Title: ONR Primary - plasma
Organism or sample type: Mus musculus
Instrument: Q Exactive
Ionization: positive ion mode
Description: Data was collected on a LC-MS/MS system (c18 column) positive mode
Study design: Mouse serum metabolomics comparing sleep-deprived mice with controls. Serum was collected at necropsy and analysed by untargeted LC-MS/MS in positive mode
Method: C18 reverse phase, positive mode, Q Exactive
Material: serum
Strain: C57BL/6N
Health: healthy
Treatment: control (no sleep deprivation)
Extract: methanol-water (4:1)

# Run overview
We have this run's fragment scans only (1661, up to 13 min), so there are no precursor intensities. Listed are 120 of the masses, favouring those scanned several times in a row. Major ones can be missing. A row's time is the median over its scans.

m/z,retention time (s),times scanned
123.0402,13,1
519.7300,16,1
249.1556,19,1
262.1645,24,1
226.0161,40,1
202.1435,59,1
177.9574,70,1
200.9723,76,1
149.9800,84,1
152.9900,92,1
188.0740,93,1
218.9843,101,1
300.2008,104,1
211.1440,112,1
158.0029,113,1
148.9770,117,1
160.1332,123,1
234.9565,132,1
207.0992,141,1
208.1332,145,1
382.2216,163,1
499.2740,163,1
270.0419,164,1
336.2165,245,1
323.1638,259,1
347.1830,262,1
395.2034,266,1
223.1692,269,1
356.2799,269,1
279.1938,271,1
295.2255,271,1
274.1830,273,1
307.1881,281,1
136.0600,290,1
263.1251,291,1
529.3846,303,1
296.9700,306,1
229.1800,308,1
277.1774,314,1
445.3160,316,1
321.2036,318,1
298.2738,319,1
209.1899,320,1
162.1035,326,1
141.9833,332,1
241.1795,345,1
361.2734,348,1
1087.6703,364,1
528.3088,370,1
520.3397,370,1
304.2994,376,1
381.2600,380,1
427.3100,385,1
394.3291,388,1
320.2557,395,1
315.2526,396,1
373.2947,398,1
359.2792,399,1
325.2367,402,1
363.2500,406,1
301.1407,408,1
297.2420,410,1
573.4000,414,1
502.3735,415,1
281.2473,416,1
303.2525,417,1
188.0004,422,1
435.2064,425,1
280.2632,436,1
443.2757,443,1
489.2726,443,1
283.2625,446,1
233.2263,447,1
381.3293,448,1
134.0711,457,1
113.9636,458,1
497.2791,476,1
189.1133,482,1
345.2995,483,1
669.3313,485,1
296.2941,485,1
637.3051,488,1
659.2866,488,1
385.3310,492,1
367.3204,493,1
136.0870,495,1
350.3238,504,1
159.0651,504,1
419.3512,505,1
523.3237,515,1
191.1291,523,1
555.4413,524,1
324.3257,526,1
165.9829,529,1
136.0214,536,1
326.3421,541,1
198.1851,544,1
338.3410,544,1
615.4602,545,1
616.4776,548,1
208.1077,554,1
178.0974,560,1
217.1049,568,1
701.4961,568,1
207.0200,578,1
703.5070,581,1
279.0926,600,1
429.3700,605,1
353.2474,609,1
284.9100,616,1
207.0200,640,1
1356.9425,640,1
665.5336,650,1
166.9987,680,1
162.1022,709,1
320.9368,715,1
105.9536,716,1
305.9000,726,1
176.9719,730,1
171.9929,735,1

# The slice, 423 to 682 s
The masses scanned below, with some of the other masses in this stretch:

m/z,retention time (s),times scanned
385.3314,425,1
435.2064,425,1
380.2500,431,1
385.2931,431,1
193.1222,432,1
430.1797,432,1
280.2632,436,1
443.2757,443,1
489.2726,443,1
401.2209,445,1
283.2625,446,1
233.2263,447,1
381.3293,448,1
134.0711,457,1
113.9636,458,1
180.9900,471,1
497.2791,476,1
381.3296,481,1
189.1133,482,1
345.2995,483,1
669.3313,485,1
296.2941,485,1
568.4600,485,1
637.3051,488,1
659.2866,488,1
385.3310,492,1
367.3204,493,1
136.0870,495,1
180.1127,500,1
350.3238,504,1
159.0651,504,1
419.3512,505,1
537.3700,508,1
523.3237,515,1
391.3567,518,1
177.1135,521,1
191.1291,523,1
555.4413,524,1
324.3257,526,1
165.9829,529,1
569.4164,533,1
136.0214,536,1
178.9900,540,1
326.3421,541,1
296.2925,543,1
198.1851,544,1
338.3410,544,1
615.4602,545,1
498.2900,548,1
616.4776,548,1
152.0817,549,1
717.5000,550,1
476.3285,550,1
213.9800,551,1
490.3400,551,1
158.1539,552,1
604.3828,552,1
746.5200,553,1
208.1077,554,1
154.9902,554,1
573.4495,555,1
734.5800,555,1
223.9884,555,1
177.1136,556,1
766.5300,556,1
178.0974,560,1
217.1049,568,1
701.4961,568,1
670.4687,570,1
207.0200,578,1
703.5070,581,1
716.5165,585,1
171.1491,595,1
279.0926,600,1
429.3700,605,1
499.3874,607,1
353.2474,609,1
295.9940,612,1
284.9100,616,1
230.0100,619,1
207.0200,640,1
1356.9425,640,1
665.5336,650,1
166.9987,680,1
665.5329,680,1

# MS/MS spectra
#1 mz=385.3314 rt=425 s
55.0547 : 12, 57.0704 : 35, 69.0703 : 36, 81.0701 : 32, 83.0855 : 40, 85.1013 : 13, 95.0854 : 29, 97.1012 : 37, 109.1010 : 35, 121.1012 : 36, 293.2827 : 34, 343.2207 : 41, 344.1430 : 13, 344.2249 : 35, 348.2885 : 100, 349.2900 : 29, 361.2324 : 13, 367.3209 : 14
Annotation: Composition C23H45O4+; not identified further. (p = 0.93).
Peak formulas, by exact mass: m/z 367.3209 C23H43O3+ | m/z 121.1012 C9H13+ | m/z 109.1010 C8H13+ | m/z 97.1012 C7H13+ | m/z 95.0854 C7H11+ | m/z 85.1013 C6H13+ | m/z 83.0855 C6H11+ | m/z 81.0701 C6H9+ | m/z 69.0703 C5H9+ | m/z 57.0704 C4H9+ | m/z 55.0547 C4H7+

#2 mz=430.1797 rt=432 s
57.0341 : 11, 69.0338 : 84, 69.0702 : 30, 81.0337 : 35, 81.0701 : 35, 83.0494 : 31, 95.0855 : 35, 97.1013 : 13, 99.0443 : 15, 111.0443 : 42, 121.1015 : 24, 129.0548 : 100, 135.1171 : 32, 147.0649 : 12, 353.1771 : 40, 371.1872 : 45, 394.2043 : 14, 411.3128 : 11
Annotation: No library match. Formula: undetermined. Losses from the precursor: HCl to 394.2043. Small ions: 135.1171 C10H15+, 129.0548 C6H9O3+, 121.1015 C9H13+, 111.0443 C6H7O2+, 99.0443 C5H7O2+, 97.1013 C7H13+, 95.0855 C7H11+, 83.0494 C5H7O+, 81.0701 C6H9+, 81.0337 C5H5O+, 69.0702 C5H9+, 69.0338 C4H5O+.

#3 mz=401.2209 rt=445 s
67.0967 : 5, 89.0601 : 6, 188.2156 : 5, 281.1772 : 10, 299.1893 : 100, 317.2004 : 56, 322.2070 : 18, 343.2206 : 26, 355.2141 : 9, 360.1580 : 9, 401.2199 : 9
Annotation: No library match. Formula candidates: C18H33N4O4S+, score 0.08. Small ions: 89.0601 C4H9O2+.

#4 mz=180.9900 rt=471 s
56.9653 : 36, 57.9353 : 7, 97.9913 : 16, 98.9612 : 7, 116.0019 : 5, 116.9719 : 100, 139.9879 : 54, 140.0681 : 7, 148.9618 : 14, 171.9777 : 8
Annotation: Likely inorganic or metal-containing ion. (p = 0.80)

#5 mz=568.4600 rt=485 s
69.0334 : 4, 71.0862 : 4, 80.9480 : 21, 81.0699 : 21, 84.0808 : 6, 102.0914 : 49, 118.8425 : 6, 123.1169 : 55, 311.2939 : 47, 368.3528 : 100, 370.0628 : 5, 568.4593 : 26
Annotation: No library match. Formula: undetermined. Small ions: 123.1169 C9H15+, 102.0914 C5H12NO+, 84.0808 C5H10N+, 81.0699 C6H9+.

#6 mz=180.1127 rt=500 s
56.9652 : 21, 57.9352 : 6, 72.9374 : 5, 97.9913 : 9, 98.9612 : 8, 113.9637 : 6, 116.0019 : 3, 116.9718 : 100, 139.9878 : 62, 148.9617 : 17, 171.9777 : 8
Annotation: Best ion formula, uncertain: C9H14N3O+. Another ion of the same compound would help confirm this. Some main peaks are unassigned, so the spectrum may be mixed.

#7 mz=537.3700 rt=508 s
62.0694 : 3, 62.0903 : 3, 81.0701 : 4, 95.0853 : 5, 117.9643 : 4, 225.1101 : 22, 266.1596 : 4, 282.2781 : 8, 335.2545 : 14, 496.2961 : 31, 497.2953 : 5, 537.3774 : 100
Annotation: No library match. Formula: undetermined. Small ions: 95.0853 C7H11+, 81.0701 C6H9+.

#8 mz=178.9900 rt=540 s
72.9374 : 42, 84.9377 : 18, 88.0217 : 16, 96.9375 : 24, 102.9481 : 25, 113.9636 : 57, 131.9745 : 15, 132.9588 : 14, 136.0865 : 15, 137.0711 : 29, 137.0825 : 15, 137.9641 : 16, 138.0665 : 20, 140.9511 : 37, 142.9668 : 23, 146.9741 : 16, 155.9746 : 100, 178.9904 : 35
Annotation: Likely inorganic or metal-containing ion. (p = 0.80)

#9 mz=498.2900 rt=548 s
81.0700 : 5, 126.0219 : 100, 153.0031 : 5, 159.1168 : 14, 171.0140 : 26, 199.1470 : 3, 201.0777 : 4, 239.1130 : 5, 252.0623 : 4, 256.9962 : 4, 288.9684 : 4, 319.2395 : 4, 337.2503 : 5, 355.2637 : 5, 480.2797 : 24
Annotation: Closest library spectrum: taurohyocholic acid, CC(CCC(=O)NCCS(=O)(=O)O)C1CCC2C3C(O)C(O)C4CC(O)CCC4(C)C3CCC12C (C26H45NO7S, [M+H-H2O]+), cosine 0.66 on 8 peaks; too weak to name it. Formula: undetermined. Losses from the precursor: H2O to 480.2797. Small ions: 159.1168 C12H15+.

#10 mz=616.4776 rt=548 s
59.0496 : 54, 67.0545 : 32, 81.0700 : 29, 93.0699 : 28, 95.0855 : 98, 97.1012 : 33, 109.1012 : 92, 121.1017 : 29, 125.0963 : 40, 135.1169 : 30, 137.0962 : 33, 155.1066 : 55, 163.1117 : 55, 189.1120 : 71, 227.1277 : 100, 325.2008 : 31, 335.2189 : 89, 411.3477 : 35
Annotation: Best ion formula, uncertain: C34H66NO8+.
Peak formulas, by exact mass: m/z 411.3477 C25H47O4+ | m/z 325.2008 C18H29O5+ | m/z 227.1277 C12H19O4+ | m/z 189.1120 C9H17O4+ | m/z 163.1117 C11H15O+ | m/z 155.1066 C9H15O2+ | m/z 137.0962 C9H13O+ | m/z 135.1169 C10H15+ | m/z 125.0963 C8H13O+ | m/z 121.1017 C9H13+ | m/z 109.1012 C8H13+ | m/z 97.1012 C7H13+ | m/z 95.0855 C7H11+ | m/z 93.0699 C7H9+ | m/z 81.0700 C6H9+ | m/z 67.0545 C5H7+ | m/z 59.0496 C3H7O+

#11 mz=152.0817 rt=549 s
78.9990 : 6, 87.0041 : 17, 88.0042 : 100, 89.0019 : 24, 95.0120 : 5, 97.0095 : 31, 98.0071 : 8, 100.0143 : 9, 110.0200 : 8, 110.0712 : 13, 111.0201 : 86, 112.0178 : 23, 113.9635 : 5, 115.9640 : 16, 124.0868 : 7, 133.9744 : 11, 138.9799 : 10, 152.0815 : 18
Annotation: Best ion formula, uncertain: C7H10N3O+. A better scan would help confirm this. Some main peaks are unassigned, so the spectrum may be mixed.

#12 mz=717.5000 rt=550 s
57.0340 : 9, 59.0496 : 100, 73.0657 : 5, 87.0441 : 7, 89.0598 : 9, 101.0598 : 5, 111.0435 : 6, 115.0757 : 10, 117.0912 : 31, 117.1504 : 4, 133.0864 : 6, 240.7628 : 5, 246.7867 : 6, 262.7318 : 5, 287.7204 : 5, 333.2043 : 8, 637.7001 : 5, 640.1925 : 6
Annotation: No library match. Formula candidates: C35H73O14+, score 0.45. Small ions: 133.0864 C6H13O3+, 117.0912 C6H13O2+, 115.0757 C6H11O2+, 89.0598 C4H9O2+, 87.0441 C4H7O2+, 59.0496 C3H7O+, 57.0340 C3H5O+.

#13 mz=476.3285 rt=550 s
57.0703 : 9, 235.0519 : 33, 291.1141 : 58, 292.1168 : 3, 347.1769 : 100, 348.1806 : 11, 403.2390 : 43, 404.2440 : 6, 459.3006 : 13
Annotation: [M+NH4]+ of C28H43O3P; best candidate, uncertain: bis(2,4-ditert-butylphenyl) hydrogen phosphite, CC(C)(C)c1ccc(OP(O)Oc2ccc(C(C)(C)C)cc2C(C)(C)C)c(C(C)(C)C)c1. (p = 0.59). Class: Benzene and substituted derivatives.
Ranked candidates for C28H43O3P [M+NH4]+: bis(2,4-ditert-butylphenyl) hydrogen phosphite, CC(C)(C)c1ccc(OP(O)Oc2ccc(C(C)(C)C)cc2C(C)(C)C)c(C(C)(C)C)c1: 59% | not listed: 41%
Peak formulas, by exact mass: m/z 403.2390 C24H36O3P+ | m/z 347.1769 C20H28O3P+ | m/z 291.1141 C16H20O3P+ | m/z 235.0519 C12H12O3P+ | m/z 57.0703 C4H9+

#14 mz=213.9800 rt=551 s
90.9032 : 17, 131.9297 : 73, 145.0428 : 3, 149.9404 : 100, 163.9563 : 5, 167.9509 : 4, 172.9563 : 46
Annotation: Likely inorganic or metal-containing ion. (p = 0.80)

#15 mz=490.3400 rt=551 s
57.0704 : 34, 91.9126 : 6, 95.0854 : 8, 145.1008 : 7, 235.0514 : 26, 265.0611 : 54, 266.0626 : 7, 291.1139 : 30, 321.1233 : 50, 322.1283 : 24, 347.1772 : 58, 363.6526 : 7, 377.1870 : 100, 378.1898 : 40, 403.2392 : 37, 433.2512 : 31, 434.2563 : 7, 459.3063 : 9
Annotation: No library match. Formula: undetermined. Small ions: 145.1008 C11H13+, 95.0854 C7H11+, 57.0704 C4H9+.

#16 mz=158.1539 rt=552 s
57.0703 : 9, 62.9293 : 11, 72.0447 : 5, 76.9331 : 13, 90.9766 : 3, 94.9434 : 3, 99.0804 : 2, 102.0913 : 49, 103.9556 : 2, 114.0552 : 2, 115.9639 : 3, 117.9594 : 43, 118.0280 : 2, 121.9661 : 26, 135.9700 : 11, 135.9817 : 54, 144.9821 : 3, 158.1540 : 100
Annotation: Ion C9H20NO+, likely [M+H]+ of C9H19NO; structure open.

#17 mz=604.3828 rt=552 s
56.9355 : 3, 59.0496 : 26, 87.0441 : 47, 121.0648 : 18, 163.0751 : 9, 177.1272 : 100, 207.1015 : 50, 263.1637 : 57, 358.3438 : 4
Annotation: [M+NH4]+ of C34H50O8, probably Cc1cc(CCC(=O)OCCOCCOCCOC(=O)CCc2cc(C)c(O)c(C(C)(C)C)c2)cc(C(C)(C)C)c1O. (p = 0.84). Class: Benzene and substituted derivatives.
Ranked candidates for C34H50O8 [M+NH4]+: Cc1cc(CCC(=O)OCCOCCOCCOC(=O)CCc2cc(C)c(O)c(C(C)(C)C)c2)cc(C(C)(C)C)c1O: 84% | not listed: 16%
Peak formulas, by exact mass: m/z 263.1637 C16H23O3+ (piece *CCOC(=O)CCc1cc(C)c(O)c(C(C)(C)C)c1) | m/z 207.1015 C12H15O3+ | m/z 177.1272 C12H17O+ (piece *Cc1cc(C)c(O)c(C(C)(C)C)c1) | m/z 163.0751 C10H11O2+ | m/z 121.0648 C8H9O+ | m/z 87.0441 C4H7O2+ | m/z 59.0496 C3H7O+

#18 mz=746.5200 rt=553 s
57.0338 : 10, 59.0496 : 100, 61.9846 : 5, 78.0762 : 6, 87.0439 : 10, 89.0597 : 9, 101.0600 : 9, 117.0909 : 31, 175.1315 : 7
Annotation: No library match. Formula candidates: C43H72NO9+, score 0.83. If right, neutral C43H71NO9, [M+H]+. Assuming C43H72NO9+: fragments: 117.0909 C6H13O2+, 101.0600 C5H9O2+, 87.0439 C4H7O2+, 59.0496 C3H7O+, 57.0338 C3H5O+.

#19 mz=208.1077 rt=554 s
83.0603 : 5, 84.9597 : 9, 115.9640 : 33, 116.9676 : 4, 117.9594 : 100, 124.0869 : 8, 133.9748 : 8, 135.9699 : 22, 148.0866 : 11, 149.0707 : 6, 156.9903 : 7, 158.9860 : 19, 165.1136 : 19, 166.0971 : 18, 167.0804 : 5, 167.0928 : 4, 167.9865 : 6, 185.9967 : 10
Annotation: Best ion formula, uncertain: C10H14N3O2+. Another ion of the same compound would help confirm this. Some main peaks are unassigned, so the spectrum may be mixed.

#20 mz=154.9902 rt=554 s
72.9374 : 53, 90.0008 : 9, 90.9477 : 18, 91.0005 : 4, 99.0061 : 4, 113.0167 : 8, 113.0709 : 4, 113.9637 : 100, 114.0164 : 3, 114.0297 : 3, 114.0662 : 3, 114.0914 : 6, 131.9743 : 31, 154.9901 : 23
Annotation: Likely inorganic or metal-containing ion. (p = 0.80)

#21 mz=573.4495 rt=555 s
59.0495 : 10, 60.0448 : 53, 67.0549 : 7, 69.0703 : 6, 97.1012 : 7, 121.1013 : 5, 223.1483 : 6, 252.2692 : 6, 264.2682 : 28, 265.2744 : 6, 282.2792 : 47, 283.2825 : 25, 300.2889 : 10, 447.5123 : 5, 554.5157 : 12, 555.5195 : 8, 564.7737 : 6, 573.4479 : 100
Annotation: Best ion formula, uncertain: C34H62NaO5+. A better scan would help confirm this. Some main peaks are unassigned, so the spectrum may be mixed.

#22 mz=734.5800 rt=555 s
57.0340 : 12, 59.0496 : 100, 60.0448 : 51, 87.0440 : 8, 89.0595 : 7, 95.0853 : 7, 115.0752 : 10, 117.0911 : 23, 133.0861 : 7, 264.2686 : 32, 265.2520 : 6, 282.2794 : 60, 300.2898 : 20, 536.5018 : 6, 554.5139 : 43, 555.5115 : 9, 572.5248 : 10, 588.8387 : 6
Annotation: Ion C40H80NO10+, likely [M+H]+ of C40H79NO10; structure open. A better scan would help confirm this. (p = 0.82).
Peak formulas, by exact mass: m/z 572.5248 C34H70NO5+ | m/z 554.5139 C34H68NO4+ | m/z 300.2898 C18H38NO2+ | m/z 282.2794 C18H36NO+ | m/z 265.2520 C18H33O+ | m/z 264.2686 C18H34N+ | m/z 117.0911 C6H13O2+ | m/z 115.0752 C6H11O2+ | m/z 95.0853 C7H11+ | m/z 87.0440 C4H7O2+ | m/z 60.0448 C2H6NO+ | m/z 59.0496 C3H7O+ | m/z 57.0340 C3H5O+

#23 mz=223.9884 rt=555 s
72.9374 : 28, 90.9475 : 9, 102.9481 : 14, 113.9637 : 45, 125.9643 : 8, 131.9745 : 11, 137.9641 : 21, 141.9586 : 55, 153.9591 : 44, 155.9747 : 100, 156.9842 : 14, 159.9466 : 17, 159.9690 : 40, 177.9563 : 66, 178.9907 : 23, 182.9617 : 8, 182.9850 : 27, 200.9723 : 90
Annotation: Likely inorganic or metal-containing ion. (p = 0.80)

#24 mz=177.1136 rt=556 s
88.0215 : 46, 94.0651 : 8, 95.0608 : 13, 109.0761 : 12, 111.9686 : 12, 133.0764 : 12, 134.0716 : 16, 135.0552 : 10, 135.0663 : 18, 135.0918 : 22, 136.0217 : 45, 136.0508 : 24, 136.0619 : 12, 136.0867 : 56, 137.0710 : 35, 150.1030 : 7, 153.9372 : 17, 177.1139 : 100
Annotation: Best ion formula, uncertain: C9H13N4+. A better scan would help confirm this.

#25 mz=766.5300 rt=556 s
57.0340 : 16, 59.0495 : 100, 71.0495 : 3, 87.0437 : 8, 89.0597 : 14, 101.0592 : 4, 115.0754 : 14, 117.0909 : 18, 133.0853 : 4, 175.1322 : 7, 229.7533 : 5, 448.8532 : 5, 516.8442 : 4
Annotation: Best ion formula, uncertain: C39H76NO13+. This spectrum alone may not be enough to confirm it. (p = 0.63).
Ranked candidates for C39H72O13 [M+NH4]+: CCCCCCCCCc1ccc(OCCOCCOCCOCCOCCOCCOCCOCCOCCOCCOCCOCCO)cc1: 25% | not listed: 75%
Peak formulas, by exact mass: m/z 175.1322 C9H19O3+ | m/z 133.0853 C6H13O3+ | m/z 117.0909 C6H13O2+ | m/z 115.0754 C6H11O2+ | m/z 101.0592 C5H9O2+ | m/z 89.0597 C4H9O2+ | m/z 87.0437 C4H7O2+ | m/z 59.0495 C3H7O+ | m/z 57.0340 C3H5O+

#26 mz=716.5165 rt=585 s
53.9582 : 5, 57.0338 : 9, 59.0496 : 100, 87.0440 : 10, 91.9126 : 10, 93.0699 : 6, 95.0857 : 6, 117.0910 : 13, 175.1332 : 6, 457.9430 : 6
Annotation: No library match. Formula candidates: C35H74NO13+, score 0.10. Small ions: 117.0910 C6H13O2+, 95.0857 C7H11+, 93.0699 C7H9+, 87.0440 C4H7O2+, 59.0496 C3H7O+, 57.0338 C3H5O+.

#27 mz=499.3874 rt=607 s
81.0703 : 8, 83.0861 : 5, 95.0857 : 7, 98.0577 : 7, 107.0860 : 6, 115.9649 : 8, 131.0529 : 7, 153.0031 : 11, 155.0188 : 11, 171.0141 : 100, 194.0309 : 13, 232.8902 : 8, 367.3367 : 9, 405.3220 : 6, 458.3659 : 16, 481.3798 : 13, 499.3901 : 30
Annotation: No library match. Formula: undetermined. Small ions: 107.0860 C8H11+, 95.0857 C7H11+, 83.0861 C6H11+, 81.0703 C6H9+.

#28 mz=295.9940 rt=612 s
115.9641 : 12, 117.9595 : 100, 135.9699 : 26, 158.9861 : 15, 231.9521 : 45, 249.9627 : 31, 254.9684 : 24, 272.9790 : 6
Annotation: Likely inorganic or metal-containing ion. (p = 0.80)

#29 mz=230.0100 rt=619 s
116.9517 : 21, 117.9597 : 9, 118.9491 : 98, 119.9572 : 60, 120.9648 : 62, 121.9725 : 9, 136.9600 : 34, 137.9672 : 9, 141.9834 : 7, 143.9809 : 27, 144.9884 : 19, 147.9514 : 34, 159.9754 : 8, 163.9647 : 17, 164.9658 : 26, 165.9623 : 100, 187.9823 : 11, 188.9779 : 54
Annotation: Likely inorganic or metal-containing ion. (p = 0.80)

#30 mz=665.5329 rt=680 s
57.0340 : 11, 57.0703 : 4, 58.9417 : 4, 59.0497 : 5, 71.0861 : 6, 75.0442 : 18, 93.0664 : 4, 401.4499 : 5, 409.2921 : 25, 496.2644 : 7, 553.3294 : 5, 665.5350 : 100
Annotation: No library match. Formula candidates: C38H74NaO7+, score 0.24. Small ions: 75.0442 C3H7O2+, 71.0861 C5H11+, 59.0497 C3H7O+, 57.0703 C4H9+, 57.0340 C3H5O+.

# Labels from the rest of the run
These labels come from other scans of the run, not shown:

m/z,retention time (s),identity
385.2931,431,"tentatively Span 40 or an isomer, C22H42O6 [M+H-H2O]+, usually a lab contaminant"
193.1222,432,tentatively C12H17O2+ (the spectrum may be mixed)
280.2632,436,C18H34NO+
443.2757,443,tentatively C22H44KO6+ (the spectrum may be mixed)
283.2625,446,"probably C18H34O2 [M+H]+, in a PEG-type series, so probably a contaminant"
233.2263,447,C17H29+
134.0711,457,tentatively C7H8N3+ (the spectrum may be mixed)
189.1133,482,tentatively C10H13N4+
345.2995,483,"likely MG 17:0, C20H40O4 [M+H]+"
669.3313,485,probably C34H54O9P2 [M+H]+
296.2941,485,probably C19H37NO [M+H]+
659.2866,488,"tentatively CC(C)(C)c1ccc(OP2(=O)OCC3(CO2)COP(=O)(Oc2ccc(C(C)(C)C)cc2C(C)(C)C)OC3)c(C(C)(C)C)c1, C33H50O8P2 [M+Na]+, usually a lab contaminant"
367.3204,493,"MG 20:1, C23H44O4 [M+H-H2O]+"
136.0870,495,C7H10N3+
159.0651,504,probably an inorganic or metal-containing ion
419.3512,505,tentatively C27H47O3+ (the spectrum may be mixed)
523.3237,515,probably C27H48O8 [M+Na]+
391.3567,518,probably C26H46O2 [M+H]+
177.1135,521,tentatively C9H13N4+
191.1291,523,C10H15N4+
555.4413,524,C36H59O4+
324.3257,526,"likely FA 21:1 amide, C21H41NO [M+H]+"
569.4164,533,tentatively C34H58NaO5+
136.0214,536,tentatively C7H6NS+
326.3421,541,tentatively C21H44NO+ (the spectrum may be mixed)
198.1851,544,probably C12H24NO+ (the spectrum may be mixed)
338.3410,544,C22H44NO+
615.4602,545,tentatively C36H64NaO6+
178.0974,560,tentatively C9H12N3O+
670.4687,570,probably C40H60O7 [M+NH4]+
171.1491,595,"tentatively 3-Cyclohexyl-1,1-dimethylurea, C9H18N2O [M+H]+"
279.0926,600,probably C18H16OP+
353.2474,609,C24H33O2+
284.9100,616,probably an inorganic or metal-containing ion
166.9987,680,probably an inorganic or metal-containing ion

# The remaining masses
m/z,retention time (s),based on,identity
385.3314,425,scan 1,C23H45O4+
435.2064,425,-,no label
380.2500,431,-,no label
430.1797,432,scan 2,no label
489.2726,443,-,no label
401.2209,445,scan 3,no label
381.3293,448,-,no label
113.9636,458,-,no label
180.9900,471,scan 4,probably an inorganic or metal-containing ion
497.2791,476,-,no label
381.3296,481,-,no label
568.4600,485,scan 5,no label
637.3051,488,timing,"probably [M+H]+ of the molecule that gives 659.2866 (C33H50O8P2), usually a lab contaminant"
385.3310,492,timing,probably [M+H]+ of the molecule that gives 367.3204 (MG 20:1)
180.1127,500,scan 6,tentatively C9H14N3O+ (the spectrum may be mixed)
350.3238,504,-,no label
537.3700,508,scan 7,no label
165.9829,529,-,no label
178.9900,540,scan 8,probably an inorganic or metal-containing ion
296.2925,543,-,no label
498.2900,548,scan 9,no label
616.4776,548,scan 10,tentatively C34H66NO8+
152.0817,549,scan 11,tentatively C7H10N3O+ (the spectrum may be mixed)
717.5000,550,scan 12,no label
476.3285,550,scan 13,"tentatively bis(2,4-ditert-butylphenyl) hydrogen phosphite, C28H43O3P [M+NH4]+, usually a lab contaminant"
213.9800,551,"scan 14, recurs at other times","probably an inorganic or metal-containing ion (perhaps background, or a peak's tail)"
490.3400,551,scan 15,no label
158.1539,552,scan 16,probably C9H19NO [M+H]+
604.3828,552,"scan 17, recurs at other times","likely Cc1cc(CCC(=O)OCCOCCOCCOC(=O)CCc2cc(C)c(O)c(C(C)(C)C)c2)cc(C(C)(C)C)c1O, C34H50O8 [M+NH4]+, usually a lab contaminant (perhaps background, or a peak's tail)"
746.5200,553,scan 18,no label
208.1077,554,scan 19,tentatively C10H14N3O2+ (the spectrum may be mixed)
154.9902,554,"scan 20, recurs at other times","probably an inorganic or metal-containing ion (perhaps background, or a peak's tail)"
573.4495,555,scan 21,tentatively C34H62NaO5+ (the spectrum may be mixed)
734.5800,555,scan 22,probably C40H79NO10 [M+H]+
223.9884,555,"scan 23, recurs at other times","probably an inorganic or metal-containing ion (perhaps background, or a peak's tail)"
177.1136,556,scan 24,tentatively C9H13N4+
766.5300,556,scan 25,tentatively C39H76NO13+
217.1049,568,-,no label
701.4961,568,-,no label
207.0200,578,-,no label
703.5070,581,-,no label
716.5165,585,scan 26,no label
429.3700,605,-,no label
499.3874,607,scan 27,no label
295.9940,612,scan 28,probably an inorganic or metal-containing ion
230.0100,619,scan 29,probably an inorganic or metal-containing ion
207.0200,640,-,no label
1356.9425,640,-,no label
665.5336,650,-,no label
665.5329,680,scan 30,no label

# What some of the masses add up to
- At 488 s, 2 masses probably come from one molecule, tentatively CC(C)(C)c1ccc(OP2(=O)OCC3(CO2)COP(=O)(Oc2ccc(C(C)(C)C)cc2C(C)(C)C)OC3)c(C(C)(C)C)c1 (C33H50O8P2), usually a lab contaminant: 659.2866 [M+Na]+ and 637.3051 [M+H]+.
- At 493 s, 2 masses probably come from one molecule, MG 20:1 (C23H44O4): 367.3204 [M+H-H2O]+ and 385.3310 [M+H]+.